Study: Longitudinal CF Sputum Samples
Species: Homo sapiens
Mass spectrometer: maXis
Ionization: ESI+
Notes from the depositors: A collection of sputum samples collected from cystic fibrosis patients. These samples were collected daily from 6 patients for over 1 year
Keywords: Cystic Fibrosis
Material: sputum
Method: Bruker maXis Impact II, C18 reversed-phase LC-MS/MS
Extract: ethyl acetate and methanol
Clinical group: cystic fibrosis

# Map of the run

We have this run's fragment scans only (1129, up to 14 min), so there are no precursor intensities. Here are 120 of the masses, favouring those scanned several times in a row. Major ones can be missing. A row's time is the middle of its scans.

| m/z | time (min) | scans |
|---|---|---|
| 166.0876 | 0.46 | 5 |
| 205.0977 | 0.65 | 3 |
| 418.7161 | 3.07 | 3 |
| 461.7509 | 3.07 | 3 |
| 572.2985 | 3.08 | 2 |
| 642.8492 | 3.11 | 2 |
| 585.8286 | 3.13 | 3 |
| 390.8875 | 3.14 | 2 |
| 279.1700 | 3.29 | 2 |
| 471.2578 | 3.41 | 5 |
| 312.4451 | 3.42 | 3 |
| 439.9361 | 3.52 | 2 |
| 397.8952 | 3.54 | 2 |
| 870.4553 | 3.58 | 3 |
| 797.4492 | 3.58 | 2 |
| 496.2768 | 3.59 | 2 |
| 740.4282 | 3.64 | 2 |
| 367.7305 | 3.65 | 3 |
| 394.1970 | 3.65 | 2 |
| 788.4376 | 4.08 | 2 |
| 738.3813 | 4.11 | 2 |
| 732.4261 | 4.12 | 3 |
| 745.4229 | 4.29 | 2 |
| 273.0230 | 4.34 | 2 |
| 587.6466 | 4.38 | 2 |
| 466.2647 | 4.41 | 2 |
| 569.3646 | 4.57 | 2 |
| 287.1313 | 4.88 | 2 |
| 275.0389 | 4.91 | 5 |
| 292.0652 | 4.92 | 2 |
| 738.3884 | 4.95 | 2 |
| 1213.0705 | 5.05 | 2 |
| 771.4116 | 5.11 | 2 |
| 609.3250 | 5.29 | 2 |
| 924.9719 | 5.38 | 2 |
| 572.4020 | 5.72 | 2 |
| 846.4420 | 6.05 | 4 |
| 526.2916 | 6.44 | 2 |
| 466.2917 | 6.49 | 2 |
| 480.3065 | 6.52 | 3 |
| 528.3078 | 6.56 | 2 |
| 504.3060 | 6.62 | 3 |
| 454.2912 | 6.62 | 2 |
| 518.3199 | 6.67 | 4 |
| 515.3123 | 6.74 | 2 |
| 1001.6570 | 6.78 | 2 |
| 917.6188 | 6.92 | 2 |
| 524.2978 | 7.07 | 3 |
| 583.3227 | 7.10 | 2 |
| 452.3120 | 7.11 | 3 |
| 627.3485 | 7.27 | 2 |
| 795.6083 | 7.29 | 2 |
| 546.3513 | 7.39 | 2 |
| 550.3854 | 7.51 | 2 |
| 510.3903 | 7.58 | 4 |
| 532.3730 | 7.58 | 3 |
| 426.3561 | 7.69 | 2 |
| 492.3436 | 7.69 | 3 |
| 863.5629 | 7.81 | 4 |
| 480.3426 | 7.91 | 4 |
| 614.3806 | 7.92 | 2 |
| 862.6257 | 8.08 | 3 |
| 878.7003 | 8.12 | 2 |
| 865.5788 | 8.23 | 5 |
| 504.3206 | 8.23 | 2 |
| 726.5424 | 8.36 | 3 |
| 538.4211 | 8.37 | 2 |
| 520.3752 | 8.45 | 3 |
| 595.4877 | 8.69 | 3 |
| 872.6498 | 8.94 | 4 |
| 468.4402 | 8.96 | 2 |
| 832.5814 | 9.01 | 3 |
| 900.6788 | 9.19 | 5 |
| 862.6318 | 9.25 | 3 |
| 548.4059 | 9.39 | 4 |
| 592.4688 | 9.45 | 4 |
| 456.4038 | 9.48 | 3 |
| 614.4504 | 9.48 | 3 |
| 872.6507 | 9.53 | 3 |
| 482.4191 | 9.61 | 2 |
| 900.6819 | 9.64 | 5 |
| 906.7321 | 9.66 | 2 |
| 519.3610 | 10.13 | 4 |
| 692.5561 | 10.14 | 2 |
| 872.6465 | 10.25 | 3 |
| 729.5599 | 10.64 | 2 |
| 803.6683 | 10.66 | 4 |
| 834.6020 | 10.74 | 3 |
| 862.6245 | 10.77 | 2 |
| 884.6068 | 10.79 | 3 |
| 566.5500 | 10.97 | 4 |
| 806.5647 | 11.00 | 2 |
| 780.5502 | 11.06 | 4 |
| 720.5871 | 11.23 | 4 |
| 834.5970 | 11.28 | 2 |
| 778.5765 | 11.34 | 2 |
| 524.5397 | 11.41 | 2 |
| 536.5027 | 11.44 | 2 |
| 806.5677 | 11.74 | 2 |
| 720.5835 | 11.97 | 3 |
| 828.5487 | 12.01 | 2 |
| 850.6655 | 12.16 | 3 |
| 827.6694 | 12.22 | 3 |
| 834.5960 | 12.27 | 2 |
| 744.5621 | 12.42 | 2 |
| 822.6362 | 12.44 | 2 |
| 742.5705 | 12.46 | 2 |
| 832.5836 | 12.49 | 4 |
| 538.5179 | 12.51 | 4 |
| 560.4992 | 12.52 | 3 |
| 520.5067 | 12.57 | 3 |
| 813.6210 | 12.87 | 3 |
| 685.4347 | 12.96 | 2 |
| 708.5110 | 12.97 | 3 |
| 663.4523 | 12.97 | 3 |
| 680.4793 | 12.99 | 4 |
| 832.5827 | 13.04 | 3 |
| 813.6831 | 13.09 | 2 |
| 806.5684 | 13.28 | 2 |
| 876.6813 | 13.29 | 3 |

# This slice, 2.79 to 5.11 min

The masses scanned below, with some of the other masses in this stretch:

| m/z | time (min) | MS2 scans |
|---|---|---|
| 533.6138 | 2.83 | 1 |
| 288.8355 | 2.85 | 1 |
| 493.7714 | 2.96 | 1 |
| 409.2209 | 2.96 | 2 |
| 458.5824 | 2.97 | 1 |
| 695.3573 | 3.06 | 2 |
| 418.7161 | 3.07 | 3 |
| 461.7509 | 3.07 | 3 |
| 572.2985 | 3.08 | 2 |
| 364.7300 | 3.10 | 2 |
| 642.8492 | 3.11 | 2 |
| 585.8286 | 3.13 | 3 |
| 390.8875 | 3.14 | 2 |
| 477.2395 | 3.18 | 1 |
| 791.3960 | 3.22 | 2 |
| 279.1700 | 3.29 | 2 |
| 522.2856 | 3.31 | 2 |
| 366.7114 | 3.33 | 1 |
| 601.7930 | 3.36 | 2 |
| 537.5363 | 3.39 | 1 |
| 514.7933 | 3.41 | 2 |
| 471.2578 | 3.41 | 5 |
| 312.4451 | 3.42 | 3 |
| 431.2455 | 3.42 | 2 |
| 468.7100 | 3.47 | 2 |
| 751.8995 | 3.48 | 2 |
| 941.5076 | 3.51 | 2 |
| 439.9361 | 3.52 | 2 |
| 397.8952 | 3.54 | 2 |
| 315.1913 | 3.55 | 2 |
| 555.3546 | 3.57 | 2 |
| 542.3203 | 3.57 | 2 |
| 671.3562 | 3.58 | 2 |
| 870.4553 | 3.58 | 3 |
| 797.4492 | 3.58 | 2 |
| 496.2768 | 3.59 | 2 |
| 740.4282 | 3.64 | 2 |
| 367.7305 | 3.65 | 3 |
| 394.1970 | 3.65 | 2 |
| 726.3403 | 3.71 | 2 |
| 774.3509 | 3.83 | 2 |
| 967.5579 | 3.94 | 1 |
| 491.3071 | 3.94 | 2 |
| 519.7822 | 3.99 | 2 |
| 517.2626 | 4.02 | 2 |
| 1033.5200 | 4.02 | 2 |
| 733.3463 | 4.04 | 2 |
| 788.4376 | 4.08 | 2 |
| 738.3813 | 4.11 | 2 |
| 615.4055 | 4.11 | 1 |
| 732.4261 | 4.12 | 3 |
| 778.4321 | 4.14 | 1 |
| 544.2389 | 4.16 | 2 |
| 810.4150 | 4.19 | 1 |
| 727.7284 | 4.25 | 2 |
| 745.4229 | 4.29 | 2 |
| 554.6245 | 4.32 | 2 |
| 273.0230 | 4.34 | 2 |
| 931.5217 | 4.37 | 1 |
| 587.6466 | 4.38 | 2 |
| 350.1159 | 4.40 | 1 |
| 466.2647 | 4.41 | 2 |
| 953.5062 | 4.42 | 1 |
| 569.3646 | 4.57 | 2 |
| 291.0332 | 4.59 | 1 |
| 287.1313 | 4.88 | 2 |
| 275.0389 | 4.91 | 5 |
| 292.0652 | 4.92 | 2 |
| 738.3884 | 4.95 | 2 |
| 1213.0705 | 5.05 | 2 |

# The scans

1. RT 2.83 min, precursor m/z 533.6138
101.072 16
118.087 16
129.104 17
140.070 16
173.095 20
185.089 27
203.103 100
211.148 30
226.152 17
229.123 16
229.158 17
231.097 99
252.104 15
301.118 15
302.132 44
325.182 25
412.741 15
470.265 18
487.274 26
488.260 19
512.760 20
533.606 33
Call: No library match. No formula scored well.

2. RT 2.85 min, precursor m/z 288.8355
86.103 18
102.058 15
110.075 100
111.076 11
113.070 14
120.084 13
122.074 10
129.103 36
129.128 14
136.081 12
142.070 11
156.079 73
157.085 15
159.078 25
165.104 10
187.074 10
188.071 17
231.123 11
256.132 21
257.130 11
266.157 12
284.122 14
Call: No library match. No formula scored well.

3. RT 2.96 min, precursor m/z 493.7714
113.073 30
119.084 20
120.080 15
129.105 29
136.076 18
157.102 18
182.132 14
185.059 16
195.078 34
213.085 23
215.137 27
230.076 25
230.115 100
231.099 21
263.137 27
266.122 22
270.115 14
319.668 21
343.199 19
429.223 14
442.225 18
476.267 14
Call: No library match. No formula scored well. Low-mass fragments fit 136.076 C8H10NO+, 120.080 C8H10N+.

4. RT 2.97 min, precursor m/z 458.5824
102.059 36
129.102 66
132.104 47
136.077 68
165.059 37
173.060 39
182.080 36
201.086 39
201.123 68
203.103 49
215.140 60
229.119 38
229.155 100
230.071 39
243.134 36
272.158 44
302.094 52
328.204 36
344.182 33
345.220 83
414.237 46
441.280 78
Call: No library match. No formula scored well. Low-mass fragments fit 129.102 C6H13N2O+.

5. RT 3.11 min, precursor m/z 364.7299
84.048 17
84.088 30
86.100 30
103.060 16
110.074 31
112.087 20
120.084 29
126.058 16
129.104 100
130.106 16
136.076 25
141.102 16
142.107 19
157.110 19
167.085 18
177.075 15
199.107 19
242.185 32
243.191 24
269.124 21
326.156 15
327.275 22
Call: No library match. No formula scored well. Low-mass fragments fit 141.102 C7H13N2O+, 136.076 C8H10NO+.

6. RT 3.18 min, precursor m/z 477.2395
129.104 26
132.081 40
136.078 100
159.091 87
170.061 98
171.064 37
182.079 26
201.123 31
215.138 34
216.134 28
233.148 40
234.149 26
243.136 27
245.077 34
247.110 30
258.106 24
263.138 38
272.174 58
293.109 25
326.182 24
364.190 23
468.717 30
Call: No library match. No formula scored well. Low-mass fragments fit 159.091 C10H11N2+, 132.081 C9H10N+.

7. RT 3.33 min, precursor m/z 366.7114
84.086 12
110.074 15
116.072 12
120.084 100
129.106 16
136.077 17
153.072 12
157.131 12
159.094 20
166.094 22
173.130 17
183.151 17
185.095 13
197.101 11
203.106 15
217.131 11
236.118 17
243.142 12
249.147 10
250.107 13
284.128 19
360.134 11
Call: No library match. No formula scored well.

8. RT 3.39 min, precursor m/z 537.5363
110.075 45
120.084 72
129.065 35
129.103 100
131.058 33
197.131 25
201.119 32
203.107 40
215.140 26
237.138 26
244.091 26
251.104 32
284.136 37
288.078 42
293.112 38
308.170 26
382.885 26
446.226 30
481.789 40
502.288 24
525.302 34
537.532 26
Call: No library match. No formula scored well. Low-mass fragments fit 129.103 C6H13N2O+, 129.065 C5H9N2O2+.

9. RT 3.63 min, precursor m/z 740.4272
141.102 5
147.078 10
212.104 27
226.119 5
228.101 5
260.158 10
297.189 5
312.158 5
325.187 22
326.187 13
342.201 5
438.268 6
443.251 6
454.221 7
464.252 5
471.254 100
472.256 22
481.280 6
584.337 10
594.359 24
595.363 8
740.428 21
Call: Likely formula C33H57N9O10 ([M+H]+, ion C33H58N9O10+). Confidence 0.82.
Fragment ions: 740.428 C33H58N9O10+ (precursor); 481.280 C26H41O8+; 464.252 C22H34N5O6+; 228.101 C14H14NO2+; 226.119 C10H16N3O3+; 141.102 C7H13N2O+

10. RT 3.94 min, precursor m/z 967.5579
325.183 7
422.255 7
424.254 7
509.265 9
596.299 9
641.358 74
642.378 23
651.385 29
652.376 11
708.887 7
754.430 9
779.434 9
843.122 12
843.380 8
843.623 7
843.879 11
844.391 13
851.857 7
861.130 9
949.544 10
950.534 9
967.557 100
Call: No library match. No formula scored well. Precursor loses NH3 to 950.534, H2O to 949.544.

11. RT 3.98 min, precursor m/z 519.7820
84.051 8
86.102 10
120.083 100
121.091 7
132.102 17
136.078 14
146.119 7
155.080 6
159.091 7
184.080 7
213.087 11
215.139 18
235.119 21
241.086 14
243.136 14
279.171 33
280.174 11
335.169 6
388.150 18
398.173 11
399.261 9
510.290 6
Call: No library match. No formula scored well. Low-mass fragments fit 159.091 C10H11N2+, 132.102 C6H14NO2+.

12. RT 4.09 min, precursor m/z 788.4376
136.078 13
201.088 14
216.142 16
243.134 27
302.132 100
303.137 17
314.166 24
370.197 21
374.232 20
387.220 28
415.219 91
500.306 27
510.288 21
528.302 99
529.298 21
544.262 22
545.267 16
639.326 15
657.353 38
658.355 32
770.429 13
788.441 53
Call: Likely formula C35H61N7O13 ([M+H]+, ion C35H62N7O13+). Confidence 0.88. Likely class: Carboxylic acids and derivatives.
Fragment ions: 788.441 C35H62N7O13+ (precursor); 770.429 C35H60N7O12+ loss of H2O; 544.262 C23H38N5O10+; 201.088 C9H9N6+

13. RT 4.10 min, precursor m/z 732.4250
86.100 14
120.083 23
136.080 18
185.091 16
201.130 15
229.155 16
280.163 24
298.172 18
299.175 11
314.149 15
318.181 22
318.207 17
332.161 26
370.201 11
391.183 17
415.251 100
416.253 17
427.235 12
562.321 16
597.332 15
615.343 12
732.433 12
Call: Likely formula C36H57N7O9 ([M+H]+, ion C36H58N7O9+). This scan alone may not settle the call. Confidence 0.86.
Fragment ions: 732.433 C36H58N7O9+ (precursor); 615.343 C35H45N5O5+•; 415.251 C14H35N6O8+; 318.207 C19H28NO3+; 318.181 C17H24N3O3+; 314.149 C17H20N3O3+; 299.175 C18H23N2O2+; 298.172 C9H24N5O6+; 229.155 C11H21N2O3+; 185.091 C8H13N2O3+

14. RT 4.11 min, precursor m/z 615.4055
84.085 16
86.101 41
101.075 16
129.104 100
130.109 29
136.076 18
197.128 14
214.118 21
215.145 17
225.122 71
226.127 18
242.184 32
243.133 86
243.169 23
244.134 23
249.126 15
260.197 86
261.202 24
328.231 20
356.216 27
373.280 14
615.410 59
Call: Ion formula probably C29H55N6O8+. Confidence 0.59.
Fragment ions: 615.410 C29H55N6O8+ (precursor); 373.280 C18H37N4O4+; 356.216 C17H30N3O5+; 249.126 C18H17O+; 243.169 C12H23N2O3+; 243.133 C11H19N2O4+; 225.122 C11H17N2O3+; 214.118 C9H16N3O3+; 197.128 C10H17N2O2+; 136.076 C8H10NO+
Chance of each structure for C29H54N6O8 [M+H]+: CCC(C)C(N)C(=O)NC(CCC(=O)O)C(=O)NC(C(=O)NC(CCCCN)C(=O)NC(C(=O)O)C(C)CC)C(C)CC (in silico): 0.08; CC(C)CC(N)C(=O)NC(CCC(=O)O)C(=O)NC(CC(C)C)C(=O)NC(CC(C)C)C(=O)NC(CCCCN)C(=O)O: 0.03; something else: 0.89

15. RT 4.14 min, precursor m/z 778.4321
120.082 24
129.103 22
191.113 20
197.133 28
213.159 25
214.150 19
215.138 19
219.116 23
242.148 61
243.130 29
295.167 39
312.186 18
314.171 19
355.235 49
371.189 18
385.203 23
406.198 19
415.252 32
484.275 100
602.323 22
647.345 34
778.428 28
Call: Likely formula C37H59N7O11 ([M+H]+, ion C37H60N7O11+). This scan alone may not settle the call. Confidence 0.87.
Fragment ions: 778.428 C37H60N7O11+ (precursor); 312.186 C10H26N5O6+; 243.130 C6H19N4O6+; 219.116 C17H15+; 215.138 C10H19N2O3+; 213.159 C11H21N2O2+; 197.133 C15H17+; 191.113 C6H15N4O3+; 129.103 C6H13N2O+

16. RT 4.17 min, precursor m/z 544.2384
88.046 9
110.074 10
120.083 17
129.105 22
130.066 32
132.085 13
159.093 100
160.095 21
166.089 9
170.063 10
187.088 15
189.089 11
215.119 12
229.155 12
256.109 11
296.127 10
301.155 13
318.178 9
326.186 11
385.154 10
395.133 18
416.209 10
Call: Ion formula probably C26H34N5O8+. This scan alone may not settle the call.

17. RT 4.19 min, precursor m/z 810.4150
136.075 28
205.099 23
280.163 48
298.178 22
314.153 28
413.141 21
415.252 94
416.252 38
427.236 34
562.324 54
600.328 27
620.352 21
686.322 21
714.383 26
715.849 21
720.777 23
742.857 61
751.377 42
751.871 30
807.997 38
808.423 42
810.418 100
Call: Ion formula probably C35H61N7NaO13+. Another ion of the same compound would help confirm this. Confidence 0.63.
Fragment ions: 810.418 C35H61N7NaO13+ (precursor); 714.383 C35H52N7O9+; 280.163 C12H23N3NaO3+; 136.075 C8H10NO+

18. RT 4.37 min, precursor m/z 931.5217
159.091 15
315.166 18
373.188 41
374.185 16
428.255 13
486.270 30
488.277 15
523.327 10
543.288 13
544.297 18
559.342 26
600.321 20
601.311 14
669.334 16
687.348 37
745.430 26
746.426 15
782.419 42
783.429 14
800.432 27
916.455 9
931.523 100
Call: Likely formula C44H70N10O12 ([M+H]+, ion C44H71N10O12+). Confidence 0.75.
Fragment ions: 931.523 C44H71N10O12+ (precursor); 746.426 C33H60N7O12+; 159.091 C10H11N2+

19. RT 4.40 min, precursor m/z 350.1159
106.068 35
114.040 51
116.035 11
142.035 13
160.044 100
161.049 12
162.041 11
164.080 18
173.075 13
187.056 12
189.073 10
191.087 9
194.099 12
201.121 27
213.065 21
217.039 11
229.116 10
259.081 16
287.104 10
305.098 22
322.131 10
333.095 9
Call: Ion formula probably C16H20N3O4S+.

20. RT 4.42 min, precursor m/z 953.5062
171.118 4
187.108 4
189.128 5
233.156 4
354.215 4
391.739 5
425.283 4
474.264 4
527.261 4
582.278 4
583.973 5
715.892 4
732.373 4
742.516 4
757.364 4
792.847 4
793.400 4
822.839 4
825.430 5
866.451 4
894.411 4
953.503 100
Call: Comes out with scan 18, and together they fit one molecule, C44H70N10O12, as [M+H]+ there and [M+Na]+ here. That would make the ion C44H70N10NaO12+.
Fragment ions: 953.503 C44H70N10NaO12+ (precursor); 189.128 C13H17O+; 187.108 C11H16NaO+

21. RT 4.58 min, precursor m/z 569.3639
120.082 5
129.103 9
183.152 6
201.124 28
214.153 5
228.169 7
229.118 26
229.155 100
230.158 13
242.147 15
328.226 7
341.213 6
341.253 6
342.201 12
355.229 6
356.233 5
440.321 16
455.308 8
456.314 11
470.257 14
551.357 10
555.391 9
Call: Ion formula probably C27H49N6O7+. This scan alone may not settle the call. Confidence 0.80.
Fragment ions: 470.257 C21H36N5O7+ loss of C6H13N; 455.308 C24H43N2O6+; 440.321 C22H42N5O4+; 355.229 C12H31N6O6+; 342.201 C16H28N3O5+; 341.253 C17H33N4O3+; 341.213 C11H29N6O6+; 328.226 C21H30NO2+; 242.147 C9H18N6O2+•; 229.155 C11H21N2O3+; 228.169 C11H22N3O2+; 214.153 C10H20N3O2+; 201.124 C9H17N2O3+

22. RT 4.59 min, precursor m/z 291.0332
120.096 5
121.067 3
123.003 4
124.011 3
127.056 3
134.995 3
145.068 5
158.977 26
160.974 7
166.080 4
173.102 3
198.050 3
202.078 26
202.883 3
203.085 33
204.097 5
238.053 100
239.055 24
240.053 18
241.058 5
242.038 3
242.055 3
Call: Reads as metal adduct ion. Confidence 0.60.

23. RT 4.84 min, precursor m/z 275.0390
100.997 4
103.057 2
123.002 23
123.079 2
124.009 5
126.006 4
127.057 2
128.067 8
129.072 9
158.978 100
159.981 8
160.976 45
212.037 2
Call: Ion formula probably C16H13Cl2+. This scan alone may not settle the call. Much of the strong signal is not assigned to this ion.

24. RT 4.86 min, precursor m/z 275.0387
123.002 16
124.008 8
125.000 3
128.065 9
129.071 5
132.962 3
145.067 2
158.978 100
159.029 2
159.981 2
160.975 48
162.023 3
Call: Ion formula probably C16H13Cl2+. This scan alone may not settle the call. Much of the strong signal is not assigned to this ion.

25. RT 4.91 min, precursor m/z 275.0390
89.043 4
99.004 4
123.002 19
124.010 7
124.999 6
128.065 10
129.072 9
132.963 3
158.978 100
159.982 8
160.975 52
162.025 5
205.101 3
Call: Ion formula probably C16H13Cl2+. This scan alone may not settle the call. Much of the strong signal is not assigned to this ion.

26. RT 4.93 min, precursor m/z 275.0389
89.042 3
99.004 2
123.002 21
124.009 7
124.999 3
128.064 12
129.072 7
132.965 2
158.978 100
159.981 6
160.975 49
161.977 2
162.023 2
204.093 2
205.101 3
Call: Ion formula probably C16H13Cl2+. This scan alone may not settle the call.

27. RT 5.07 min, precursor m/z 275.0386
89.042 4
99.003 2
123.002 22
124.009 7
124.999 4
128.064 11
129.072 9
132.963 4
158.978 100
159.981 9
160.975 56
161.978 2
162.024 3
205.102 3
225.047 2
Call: Ion formula probably C16H13Cl2+. This scan alone may not settle the call.

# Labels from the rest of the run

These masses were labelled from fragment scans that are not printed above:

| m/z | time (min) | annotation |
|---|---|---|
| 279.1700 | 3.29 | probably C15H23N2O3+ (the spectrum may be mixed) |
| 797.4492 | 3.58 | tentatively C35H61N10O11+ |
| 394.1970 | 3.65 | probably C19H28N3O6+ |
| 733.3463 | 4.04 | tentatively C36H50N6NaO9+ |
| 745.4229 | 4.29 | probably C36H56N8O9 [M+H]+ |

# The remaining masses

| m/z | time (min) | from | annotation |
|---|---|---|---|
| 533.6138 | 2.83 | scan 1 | not assigned |
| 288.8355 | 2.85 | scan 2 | not assigned |
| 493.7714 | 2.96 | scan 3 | not assigned |
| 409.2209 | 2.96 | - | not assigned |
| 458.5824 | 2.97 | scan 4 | not assigned |
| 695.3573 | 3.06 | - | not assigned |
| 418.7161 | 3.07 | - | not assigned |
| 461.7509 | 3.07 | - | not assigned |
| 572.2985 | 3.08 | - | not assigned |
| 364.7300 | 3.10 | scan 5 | not assigned |
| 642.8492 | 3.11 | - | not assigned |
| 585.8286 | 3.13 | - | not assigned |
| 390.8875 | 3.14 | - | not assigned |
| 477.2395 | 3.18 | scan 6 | not assigned |
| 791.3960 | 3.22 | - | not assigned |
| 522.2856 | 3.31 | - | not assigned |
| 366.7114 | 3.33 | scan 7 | not assigned |
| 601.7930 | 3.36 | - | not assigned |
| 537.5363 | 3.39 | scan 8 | not assigned |
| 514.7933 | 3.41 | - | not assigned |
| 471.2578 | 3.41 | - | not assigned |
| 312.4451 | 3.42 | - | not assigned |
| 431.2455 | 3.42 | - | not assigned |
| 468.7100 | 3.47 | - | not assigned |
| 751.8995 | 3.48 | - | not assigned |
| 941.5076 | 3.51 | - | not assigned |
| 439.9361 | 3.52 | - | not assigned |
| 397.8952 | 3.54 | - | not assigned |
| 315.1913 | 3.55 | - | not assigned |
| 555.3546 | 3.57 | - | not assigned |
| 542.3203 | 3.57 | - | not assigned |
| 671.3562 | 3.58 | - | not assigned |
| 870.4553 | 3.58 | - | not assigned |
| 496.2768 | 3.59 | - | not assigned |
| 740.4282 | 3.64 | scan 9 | probably C33H57N9O10 [M+H]+ |
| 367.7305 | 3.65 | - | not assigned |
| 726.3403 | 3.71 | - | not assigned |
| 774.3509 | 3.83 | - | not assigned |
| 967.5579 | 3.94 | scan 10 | not assigned |
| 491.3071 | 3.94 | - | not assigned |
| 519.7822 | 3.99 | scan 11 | not assigned |
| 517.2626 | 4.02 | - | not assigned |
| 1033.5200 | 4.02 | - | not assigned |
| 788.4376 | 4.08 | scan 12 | probably C35H61N7O13 [M+H]+ |
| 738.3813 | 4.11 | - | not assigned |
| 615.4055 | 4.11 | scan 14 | tentatively C29H55N6O8+ |
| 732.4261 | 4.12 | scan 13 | probably C36H57N7O9 [M+H]+ |
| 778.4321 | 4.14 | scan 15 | probably C37H59N7O11 [M+H]+ |
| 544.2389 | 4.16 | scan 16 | tentatively C26H34N5O8+ |
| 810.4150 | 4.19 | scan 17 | tentatively C35H61N7NaO13+ |
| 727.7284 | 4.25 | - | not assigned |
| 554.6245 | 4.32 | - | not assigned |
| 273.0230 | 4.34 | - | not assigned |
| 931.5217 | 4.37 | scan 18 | probably C44H70N10O12 [M+H]+ |
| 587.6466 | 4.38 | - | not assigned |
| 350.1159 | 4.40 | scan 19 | tentatively C16H20N3O4S+ |
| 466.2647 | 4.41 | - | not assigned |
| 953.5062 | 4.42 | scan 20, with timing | probably [M+Na]+ of the molecule that gives 931.5217 (C44H70N10O12) |
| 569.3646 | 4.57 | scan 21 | tentatively C27H49N6O7+ |
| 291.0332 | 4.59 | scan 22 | probably a metal adduct ion |
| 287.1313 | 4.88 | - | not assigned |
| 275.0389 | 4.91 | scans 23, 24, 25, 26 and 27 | tentatively C16H13Cl2+ (the spectrum may be mixed) |
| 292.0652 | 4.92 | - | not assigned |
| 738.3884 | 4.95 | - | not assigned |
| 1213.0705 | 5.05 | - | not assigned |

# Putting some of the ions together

- At 4.37 min, 2 masses probably come from one molecule, C44H70N10O12: 931.5217 [M+H]+ and 953.5062 [M+Na]+.